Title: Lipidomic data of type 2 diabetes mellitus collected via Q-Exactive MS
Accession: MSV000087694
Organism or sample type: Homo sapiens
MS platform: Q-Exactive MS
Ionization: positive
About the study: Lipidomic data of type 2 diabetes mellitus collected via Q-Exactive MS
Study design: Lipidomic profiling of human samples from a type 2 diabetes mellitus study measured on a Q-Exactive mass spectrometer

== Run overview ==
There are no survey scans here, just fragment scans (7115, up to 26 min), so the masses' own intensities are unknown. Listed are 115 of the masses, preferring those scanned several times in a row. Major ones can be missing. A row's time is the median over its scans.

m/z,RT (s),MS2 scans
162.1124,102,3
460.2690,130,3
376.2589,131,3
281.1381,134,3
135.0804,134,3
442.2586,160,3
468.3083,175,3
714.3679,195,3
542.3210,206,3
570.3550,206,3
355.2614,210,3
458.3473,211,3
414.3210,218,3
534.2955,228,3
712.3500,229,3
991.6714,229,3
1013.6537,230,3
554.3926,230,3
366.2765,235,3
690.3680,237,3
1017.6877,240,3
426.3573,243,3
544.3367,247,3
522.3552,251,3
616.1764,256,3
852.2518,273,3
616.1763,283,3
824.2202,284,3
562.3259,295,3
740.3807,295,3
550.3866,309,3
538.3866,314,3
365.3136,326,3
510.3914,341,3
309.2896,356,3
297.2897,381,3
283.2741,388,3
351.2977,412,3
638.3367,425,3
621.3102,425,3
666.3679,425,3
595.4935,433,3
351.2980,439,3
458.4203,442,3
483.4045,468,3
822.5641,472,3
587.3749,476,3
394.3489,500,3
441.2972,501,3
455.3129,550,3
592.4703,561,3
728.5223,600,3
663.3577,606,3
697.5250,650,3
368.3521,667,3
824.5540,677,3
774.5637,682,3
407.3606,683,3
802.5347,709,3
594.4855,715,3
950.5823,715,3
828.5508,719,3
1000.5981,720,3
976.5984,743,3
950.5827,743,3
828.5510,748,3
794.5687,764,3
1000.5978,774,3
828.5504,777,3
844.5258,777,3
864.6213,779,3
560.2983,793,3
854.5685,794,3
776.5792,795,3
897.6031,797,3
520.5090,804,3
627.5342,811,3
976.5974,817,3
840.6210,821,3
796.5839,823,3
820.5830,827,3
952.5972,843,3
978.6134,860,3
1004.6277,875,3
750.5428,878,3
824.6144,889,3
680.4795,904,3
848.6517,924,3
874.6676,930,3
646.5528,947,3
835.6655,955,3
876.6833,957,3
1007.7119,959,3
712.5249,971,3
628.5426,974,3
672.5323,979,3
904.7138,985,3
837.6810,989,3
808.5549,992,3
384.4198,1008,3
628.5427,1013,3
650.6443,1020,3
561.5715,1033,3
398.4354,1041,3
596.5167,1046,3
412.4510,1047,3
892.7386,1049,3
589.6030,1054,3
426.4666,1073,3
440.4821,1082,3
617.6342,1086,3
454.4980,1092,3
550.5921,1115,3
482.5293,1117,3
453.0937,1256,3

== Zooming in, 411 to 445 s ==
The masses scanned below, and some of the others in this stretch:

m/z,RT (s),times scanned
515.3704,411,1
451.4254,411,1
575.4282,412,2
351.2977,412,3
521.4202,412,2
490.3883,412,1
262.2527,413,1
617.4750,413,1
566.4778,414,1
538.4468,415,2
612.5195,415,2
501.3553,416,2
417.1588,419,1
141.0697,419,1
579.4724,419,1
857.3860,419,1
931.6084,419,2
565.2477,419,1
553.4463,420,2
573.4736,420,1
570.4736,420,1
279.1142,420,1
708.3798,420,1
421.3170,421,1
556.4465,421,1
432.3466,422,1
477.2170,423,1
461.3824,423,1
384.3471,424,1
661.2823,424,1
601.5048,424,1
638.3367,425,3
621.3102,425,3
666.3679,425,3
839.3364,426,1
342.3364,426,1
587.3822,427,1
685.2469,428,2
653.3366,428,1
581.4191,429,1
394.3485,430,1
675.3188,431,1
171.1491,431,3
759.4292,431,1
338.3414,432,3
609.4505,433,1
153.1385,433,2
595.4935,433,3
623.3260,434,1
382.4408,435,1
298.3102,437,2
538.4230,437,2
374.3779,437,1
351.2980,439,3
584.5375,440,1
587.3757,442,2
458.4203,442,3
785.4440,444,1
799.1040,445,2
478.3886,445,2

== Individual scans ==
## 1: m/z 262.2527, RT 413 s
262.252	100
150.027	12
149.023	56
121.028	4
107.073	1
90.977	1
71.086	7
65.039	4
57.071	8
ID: Ion formula probably C18H32N+. Possibly formed in the source.

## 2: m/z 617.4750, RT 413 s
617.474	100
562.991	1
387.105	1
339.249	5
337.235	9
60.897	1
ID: Ion formula probably C36H66NaO6+.
Peak formulas, by exact mass: m/z 617.474 precursor; m/z 337.235 C18H34NaO4+

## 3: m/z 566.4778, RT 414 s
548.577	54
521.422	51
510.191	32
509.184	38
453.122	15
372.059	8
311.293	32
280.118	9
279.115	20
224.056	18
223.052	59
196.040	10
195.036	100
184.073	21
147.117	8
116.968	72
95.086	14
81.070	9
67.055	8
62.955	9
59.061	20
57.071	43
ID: C34H64NO5+; most likely C34H60O5 as [M+NH4]+. No structure assigned.

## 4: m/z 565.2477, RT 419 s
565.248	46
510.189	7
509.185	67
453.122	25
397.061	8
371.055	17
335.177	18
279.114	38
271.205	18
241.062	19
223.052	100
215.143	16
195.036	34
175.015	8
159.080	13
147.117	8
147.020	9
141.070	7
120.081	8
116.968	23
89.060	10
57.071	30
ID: Low-mass fragments fit 147.117 C11H15+, 120.081 C8H10N+, 89.060 C4H9O2+. No confident formula. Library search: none.

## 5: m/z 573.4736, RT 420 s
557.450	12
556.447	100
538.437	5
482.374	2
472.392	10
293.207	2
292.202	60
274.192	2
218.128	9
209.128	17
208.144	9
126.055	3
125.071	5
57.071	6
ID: C34H61N4O3+; most likely C34H57N3O3 as [M+NH4]+. No structure assigned.
Ranked candidates for C34H57N3O3 [M+NH4]+: 0.17 CCCCCCCCC=CCCCCCCCC(=O)Nc1cc(NC(=O)C(C)(C)C)cc(NC(=O)C(C)(C)C)c1 (in silico); 0.83 none of these
Peak formulas, by exact mass: m/z 556.447 C34H58N3O3+ loss of NH3; m/z 538.437 C34H56N3O2+ loss of H2O + NH3; m/z 472.392 C29H50N3O2+; m/z 218.128 C12H16N3O+; m/z 209.128 C11H17N2O2+; m/z 208.144 C11H18N3O+; m/z 125.071 C6H9N2O+; m/z 57.071 C4H9+

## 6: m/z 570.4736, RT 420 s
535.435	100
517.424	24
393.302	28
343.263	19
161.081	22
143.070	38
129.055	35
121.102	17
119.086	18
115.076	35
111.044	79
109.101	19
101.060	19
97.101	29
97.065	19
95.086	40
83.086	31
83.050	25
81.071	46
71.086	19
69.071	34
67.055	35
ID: Tentative formulas, best first: C33H64NO6+ 0.54. The first would be C33H60O6 as [M+NH4]+. Assuming C33H64NO6+: fragments: 535.435 C33H59O5+, 161.081 C7H13O4+, 143.070 C7H11O3+, 129.055 C6H9O3+, 121.102 C9H13+, 119.086 C9H11+, 115.076 C6H11O2+, 111.044 C6H7O2+, 109.101 C8H13+, 101.060 C5H9O2+, 97.101 C7H13+, 97.065 C6H9O+, 95.086 C7H11+, 83.086 C6H11+, 83.050 C5H7O+, 81.071 C6H9+, 71.086 C5H11+, 69.071 C5H9+, 67.055 C5H7+. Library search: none.

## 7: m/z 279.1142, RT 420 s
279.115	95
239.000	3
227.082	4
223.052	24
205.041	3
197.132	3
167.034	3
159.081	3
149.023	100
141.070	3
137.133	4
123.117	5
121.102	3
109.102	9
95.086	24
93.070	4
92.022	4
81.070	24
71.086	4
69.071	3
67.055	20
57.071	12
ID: Losses from the precursor: C4H8 to 223.052. Low-mass fragments fit 109.102 C8H13+, 95.086 C7H11+, 81.070 C6H9+, 67.055 C5H7+. Tentative formulas, best first: C15H20O3P+ 0.13. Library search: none.

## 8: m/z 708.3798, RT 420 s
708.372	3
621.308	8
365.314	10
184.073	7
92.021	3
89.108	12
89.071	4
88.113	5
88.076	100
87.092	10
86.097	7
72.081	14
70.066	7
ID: Low-mass fragments fit 89.108 C4H13N2+, 88.113 C5H14N+, 88.076 C4H10NO+, 87.092 C4H11N2+, 86.097 C5H12N+, 72.081 C4H10N+. No confident formula. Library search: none.

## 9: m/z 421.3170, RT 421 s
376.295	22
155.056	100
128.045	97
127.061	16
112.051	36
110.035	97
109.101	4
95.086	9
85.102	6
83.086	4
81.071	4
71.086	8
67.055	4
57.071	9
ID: Low-mass fragments fit 112.051 C4H6N3O+, 110.035 C4H4N3O+, 95.086 C7H11+, 85.102 C6H13+, 71.086 C5H11+. No confident formula. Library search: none.

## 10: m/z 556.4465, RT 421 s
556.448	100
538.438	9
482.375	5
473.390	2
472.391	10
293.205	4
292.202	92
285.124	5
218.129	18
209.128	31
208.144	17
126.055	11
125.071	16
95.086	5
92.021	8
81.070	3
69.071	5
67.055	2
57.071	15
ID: Elutes with scan 5, and the two masses fit one molecule, C34H57N3O3, as [M+NH4]+ there and [M+H]+ here. The ion is then C34H58N3O3+.
Peak formulas, by exact mass: m/z 556.448 precursor; m/z 538.438 C34H56N3O2+ loss of H2O; m/z 482.375 C30H48N3O2+ loss of C4H10O; m/z 472.391 C29H50N3O2+ loss of C5H8O; m/z 285.124 C16H17N2O3+; m/z 218.129 C12H16N3O+; m/z 209.128 C11H17N2O2+; m/z 208.144 C11H18N3O+; m/z 126.055 C6H8NO2+; m/z 125.071 C6H9N2O+; m/z 95.086 C7H11+; m/z 69.071 C5H9+; m/z 57.071 C4H9+

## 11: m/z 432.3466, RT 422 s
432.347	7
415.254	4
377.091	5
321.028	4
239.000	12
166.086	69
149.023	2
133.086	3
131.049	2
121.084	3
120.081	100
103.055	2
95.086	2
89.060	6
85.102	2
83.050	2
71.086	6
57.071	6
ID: [M+H]+ of C27H45NO3; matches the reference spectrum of CCCCCCCCCCCCCCCCCC(=O)NC(Cc1ccccc1)C(=O)O. Branching and double-bond position are not determined by this spectrum.
Peak formulas, by exact mass: m/z 432.347 precursor; m/z 166.086 C9H12NO2+; m/z 131.049 C9H7O+; m/z 120.081 C8H10N+; m/z 103.055 C8H7+; m/z 95.086 C7H11+; m/z 85.102 C6H13+; m/z 71.086 C5H11+

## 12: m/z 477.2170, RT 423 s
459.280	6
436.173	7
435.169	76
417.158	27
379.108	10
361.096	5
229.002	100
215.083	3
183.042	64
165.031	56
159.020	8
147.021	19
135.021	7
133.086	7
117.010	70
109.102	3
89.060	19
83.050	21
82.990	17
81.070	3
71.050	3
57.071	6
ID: Low-mass fragments fit 133.086 C6H13O3+, 89.060 C4H9O2+, 83.050 C5H7O+. No confident formula. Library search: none.

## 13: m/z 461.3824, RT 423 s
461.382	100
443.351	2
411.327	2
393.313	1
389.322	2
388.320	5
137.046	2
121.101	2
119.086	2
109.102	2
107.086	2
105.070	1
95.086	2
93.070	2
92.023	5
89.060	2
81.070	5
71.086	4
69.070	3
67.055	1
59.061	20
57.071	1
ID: Low-mass fragments fit 137.046 C5H5N4O+, 121.101 C9H13+, 119.086 C9H11+, 109.102 C8H13+, 107.086 C8H11+, 105.070 C8H9+, 95.086 C7H11+, 93.070 C7H9+, 89.060 C4H9O2+, 81.070 C6H9+, 71.086 C5H11+, 69.070 C5H9+. No confident formula. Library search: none.

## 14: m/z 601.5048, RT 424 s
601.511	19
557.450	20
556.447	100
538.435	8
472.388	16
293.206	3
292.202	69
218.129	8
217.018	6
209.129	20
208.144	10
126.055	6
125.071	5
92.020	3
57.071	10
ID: Low-mass fragments fit 126.055 C6H8NO2+, 125.071 C6H9N2O+. No confident formula. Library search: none.

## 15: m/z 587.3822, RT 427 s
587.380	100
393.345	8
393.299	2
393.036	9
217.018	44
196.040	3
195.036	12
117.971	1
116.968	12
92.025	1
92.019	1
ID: Ion formula C35H52N2NaO4+; adduct and structure open. This ion alone may not settle the call.

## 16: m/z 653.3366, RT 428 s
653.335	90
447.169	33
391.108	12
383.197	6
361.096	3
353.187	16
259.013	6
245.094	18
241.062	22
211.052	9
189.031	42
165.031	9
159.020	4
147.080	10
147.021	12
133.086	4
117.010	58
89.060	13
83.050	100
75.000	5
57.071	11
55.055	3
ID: Low-mass fragments fit 89.060 C4H9O2+, 83.050 C5H7O+. No confident formula. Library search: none.

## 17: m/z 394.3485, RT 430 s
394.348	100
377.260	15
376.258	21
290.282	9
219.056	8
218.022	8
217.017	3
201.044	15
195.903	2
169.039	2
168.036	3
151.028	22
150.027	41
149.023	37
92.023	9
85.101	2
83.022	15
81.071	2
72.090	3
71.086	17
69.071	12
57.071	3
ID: Low-mass fragments fit 149.023 C8H5O3+, 85.101 C6H13+, 81.071 C6H9+. No confident formula. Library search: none.

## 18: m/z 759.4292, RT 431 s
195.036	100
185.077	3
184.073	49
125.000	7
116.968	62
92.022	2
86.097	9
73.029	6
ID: Low-mass fragments fit 86.097 C5H12N+, 73.029 C3H5O2+. No confident formula. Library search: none.

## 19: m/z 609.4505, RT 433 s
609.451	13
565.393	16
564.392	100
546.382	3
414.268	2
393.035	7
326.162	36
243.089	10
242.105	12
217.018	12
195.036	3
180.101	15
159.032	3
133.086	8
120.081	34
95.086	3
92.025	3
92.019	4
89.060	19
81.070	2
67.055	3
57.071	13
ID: Low-mass fragments fit 133.086 C6H13O3+, 120.081 C8H10N+, 89.060 C4H9O2+. No confident formula. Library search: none.

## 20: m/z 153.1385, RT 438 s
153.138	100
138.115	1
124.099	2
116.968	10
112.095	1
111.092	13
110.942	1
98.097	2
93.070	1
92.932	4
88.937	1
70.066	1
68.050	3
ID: Ion formula C9H17N2+; adduct and structure open.
Peak formulas, by exact mass: m/z 153.138 precursor; m/z 111.092 C6H11N2+ loss of C3H6; m/z 98.097 C6H12N+ loss of C3H5N; m/z 93.070 C7H9+ loss of C2H8N2; m/z 70.066 C4H8N+ loss of C5H9N; m/z 68.050 C4H6N+ loss of C5H11N

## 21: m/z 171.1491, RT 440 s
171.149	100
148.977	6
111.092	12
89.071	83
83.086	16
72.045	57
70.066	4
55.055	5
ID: C9H19N2O+; most likely C9H18N2O as [M+H]+. No structure assigned.
Ranked candidates for C9H18N2O [M+H]+: 0.28 3-Cyclohexyl-1,1-dimethylurea, CN(C)C(=O)NC1CCCCC1; 0.72 none of these
Peak formulas, by exact mass: m/z 171.149 precursor; m/z 111.092 C6H11N2+ loss of C3H8O; m/z 89.071 C3H9N2O+ loss of C6H10; m/z 83.086 C6H11+ loss of C3H8N2O; m/z 72.045 C3H6NO+ loss of C6H13N; m/z 70.066 C4H8N+; m/z 55.055 C4H7+

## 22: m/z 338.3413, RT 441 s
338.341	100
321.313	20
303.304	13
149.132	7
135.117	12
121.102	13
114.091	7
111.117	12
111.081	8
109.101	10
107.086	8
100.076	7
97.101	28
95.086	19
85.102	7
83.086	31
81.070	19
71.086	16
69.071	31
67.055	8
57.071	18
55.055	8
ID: [M+H]+ of FA 22:1 amide, C22H43NO; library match, given at the level the spectrum supports. Class: fatty acid amide.
Peak formulas, by exact mass: m/z 338.341 precursor; m/z 303.304 C22H39+ loss of H2O + NH3; m/z 149.132 C11H17+; m/z 135.117 C10H15+; m/z 121.102 C9H13+; m/z 114.091 C6H12NO+; m/z 111.117 C8H15+; m/z 111.081 C7H11O+; m/z 109.101 C8H13+; m/z 107.086 C8H11+; m/z 100.076 C5H10NO+; m/z 97.101 C7H13+; m/z 95.086 C7H11+; m/z 85.102 C6H13+; m/z 83.086 C6H11+; m/z 81.070 C6H9+; m/z 71.086 C5H11+; m/z 69.071 C5H9+; m/z 67.055 C5H7+; m/z 57.071 C4H9+; m/z 55.055 C4H7+

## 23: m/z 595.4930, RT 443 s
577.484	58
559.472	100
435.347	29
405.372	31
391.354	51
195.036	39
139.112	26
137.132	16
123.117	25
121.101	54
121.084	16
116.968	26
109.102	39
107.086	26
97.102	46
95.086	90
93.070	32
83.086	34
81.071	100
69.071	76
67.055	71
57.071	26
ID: Ion formula probably C36H67O6+.
Peak formulas, by exact mass: m/z 577.484 C36H65O5+ loss of H2O; m/z 559.472 C36H63O4+ loss of 2 H2O; m/z 435.347 C27H47O4+; m/z 405.372 C27H49O2+; m/z 139.112 C9H15O+; m/z 137.132 C10H17+; m/z 123.117 C9H15+; m/z 121.101 C9H13+; m/z 109.102 C8H13+; m/z 107.086 C8H11+; m/z 97.102 C7H13+; m/z 95.086 C7H11+; m/z 93.070 C7H9+; m/z 83.086 C6H11+; m/z 81.071 C6H9+; m/z 69.071 C5H9+; m/z 67.055 C5H7+; m/z 57.071 C4H9+

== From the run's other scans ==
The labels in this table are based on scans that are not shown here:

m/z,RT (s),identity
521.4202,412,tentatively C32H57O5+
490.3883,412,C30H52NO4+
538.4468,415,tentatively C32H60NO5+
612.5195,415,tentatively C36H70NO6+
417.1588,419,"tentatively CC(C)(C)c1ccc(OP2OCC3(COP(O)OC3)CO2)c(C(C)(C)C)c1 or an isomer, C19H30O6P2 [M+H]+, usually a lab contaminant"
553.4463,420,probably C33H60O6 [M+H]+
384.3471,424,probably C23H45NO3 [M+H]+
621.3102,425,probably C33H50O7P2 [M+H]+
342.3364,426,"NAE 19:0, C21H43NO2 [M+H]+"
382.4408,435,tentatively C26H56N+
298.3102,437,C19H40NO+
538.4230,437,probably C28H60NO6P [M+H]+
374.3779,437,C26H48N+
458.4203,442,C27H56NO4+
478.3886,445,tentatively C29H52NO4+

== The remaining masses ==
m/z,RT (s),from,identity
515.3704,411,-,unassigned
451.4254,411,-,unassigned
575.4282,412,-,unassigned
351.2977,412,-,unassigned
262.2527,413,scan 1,tentatively C18H32N+
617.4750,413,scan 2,tentatively C36H66NaO6+
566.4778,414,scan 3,probably C34H60O5 [M+NH4]+
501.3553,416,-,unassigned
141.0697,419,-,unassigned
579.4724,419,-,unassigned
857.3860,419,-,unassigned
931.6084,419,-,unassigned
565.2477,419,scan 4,unassigned
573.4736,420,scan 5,probably C34H57N3O3 [M+NH4]+
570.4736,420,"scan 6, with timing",probably [M+NH4]+ of the molecule that gives 553.4463 (C33H60O6)
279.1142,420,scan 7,unassigned
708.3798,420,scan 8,unassigned
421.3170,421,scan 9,unassigned
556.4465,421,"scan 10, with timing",probably [M+H]+ of the molecule that gives 573.4736 (C34H57N3O3)
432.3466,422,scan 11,"putatively CCCCCCCCCCCCCCCCCC(=O)NC(Cc1ccccc1)C(=O)O or an isomer, C27H45NO3 [M+H]+"
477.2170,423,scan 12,unassigned
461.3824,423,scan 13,unassigned
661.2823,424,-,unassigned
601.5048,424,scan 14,unassigned
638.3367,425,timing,probably [M+NH4]+ of the molecule that gives 621.3102 (C33H50O7P2)
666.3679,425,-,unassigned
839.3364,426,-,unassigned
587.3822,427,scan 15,probably C35H52N2NaO4+
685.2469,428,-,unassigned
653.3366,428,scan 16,unassigned
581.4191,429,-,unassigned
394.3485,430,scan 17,unassigned
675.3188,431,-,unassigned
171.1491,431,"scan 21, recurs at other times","probably C9H18N2O [M+H]+ (perhaps background, or a peak's tail)"
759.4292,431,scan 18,unassigned
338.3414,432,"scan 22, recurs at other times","putatively FA 22:1 amide, C22H43NO [M+H]+, usually a lab contaminant (perhaps background, or a peak's tail)"
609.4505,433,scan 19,unassigned
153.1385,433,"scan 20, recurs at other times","C9H17N2+ (perhaps background, or a peak's tail)"
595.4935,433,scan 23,tentatively C36H67O6+
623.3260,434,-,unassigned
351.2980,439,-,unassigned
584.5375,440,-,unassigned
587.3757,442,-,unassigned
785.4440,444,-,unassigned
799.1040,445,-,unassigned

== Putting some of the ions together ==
- At 420 s, 2 masses probably come from one molecule, C33H60O6: 553.4463 [M+H]+ and 570.4736 [M+NH4]+.
- At 420 s, 2 masses probably come from one molecule, C34H57N3O3: 573.4736 [M+NH4]+ and 556.4465 [M+H]+.
- At 425 s, 2 masses probably come from one molecule, C33H50O7P2: 621.3102 [M+H]+ and 638.3367 [M+NH4]+.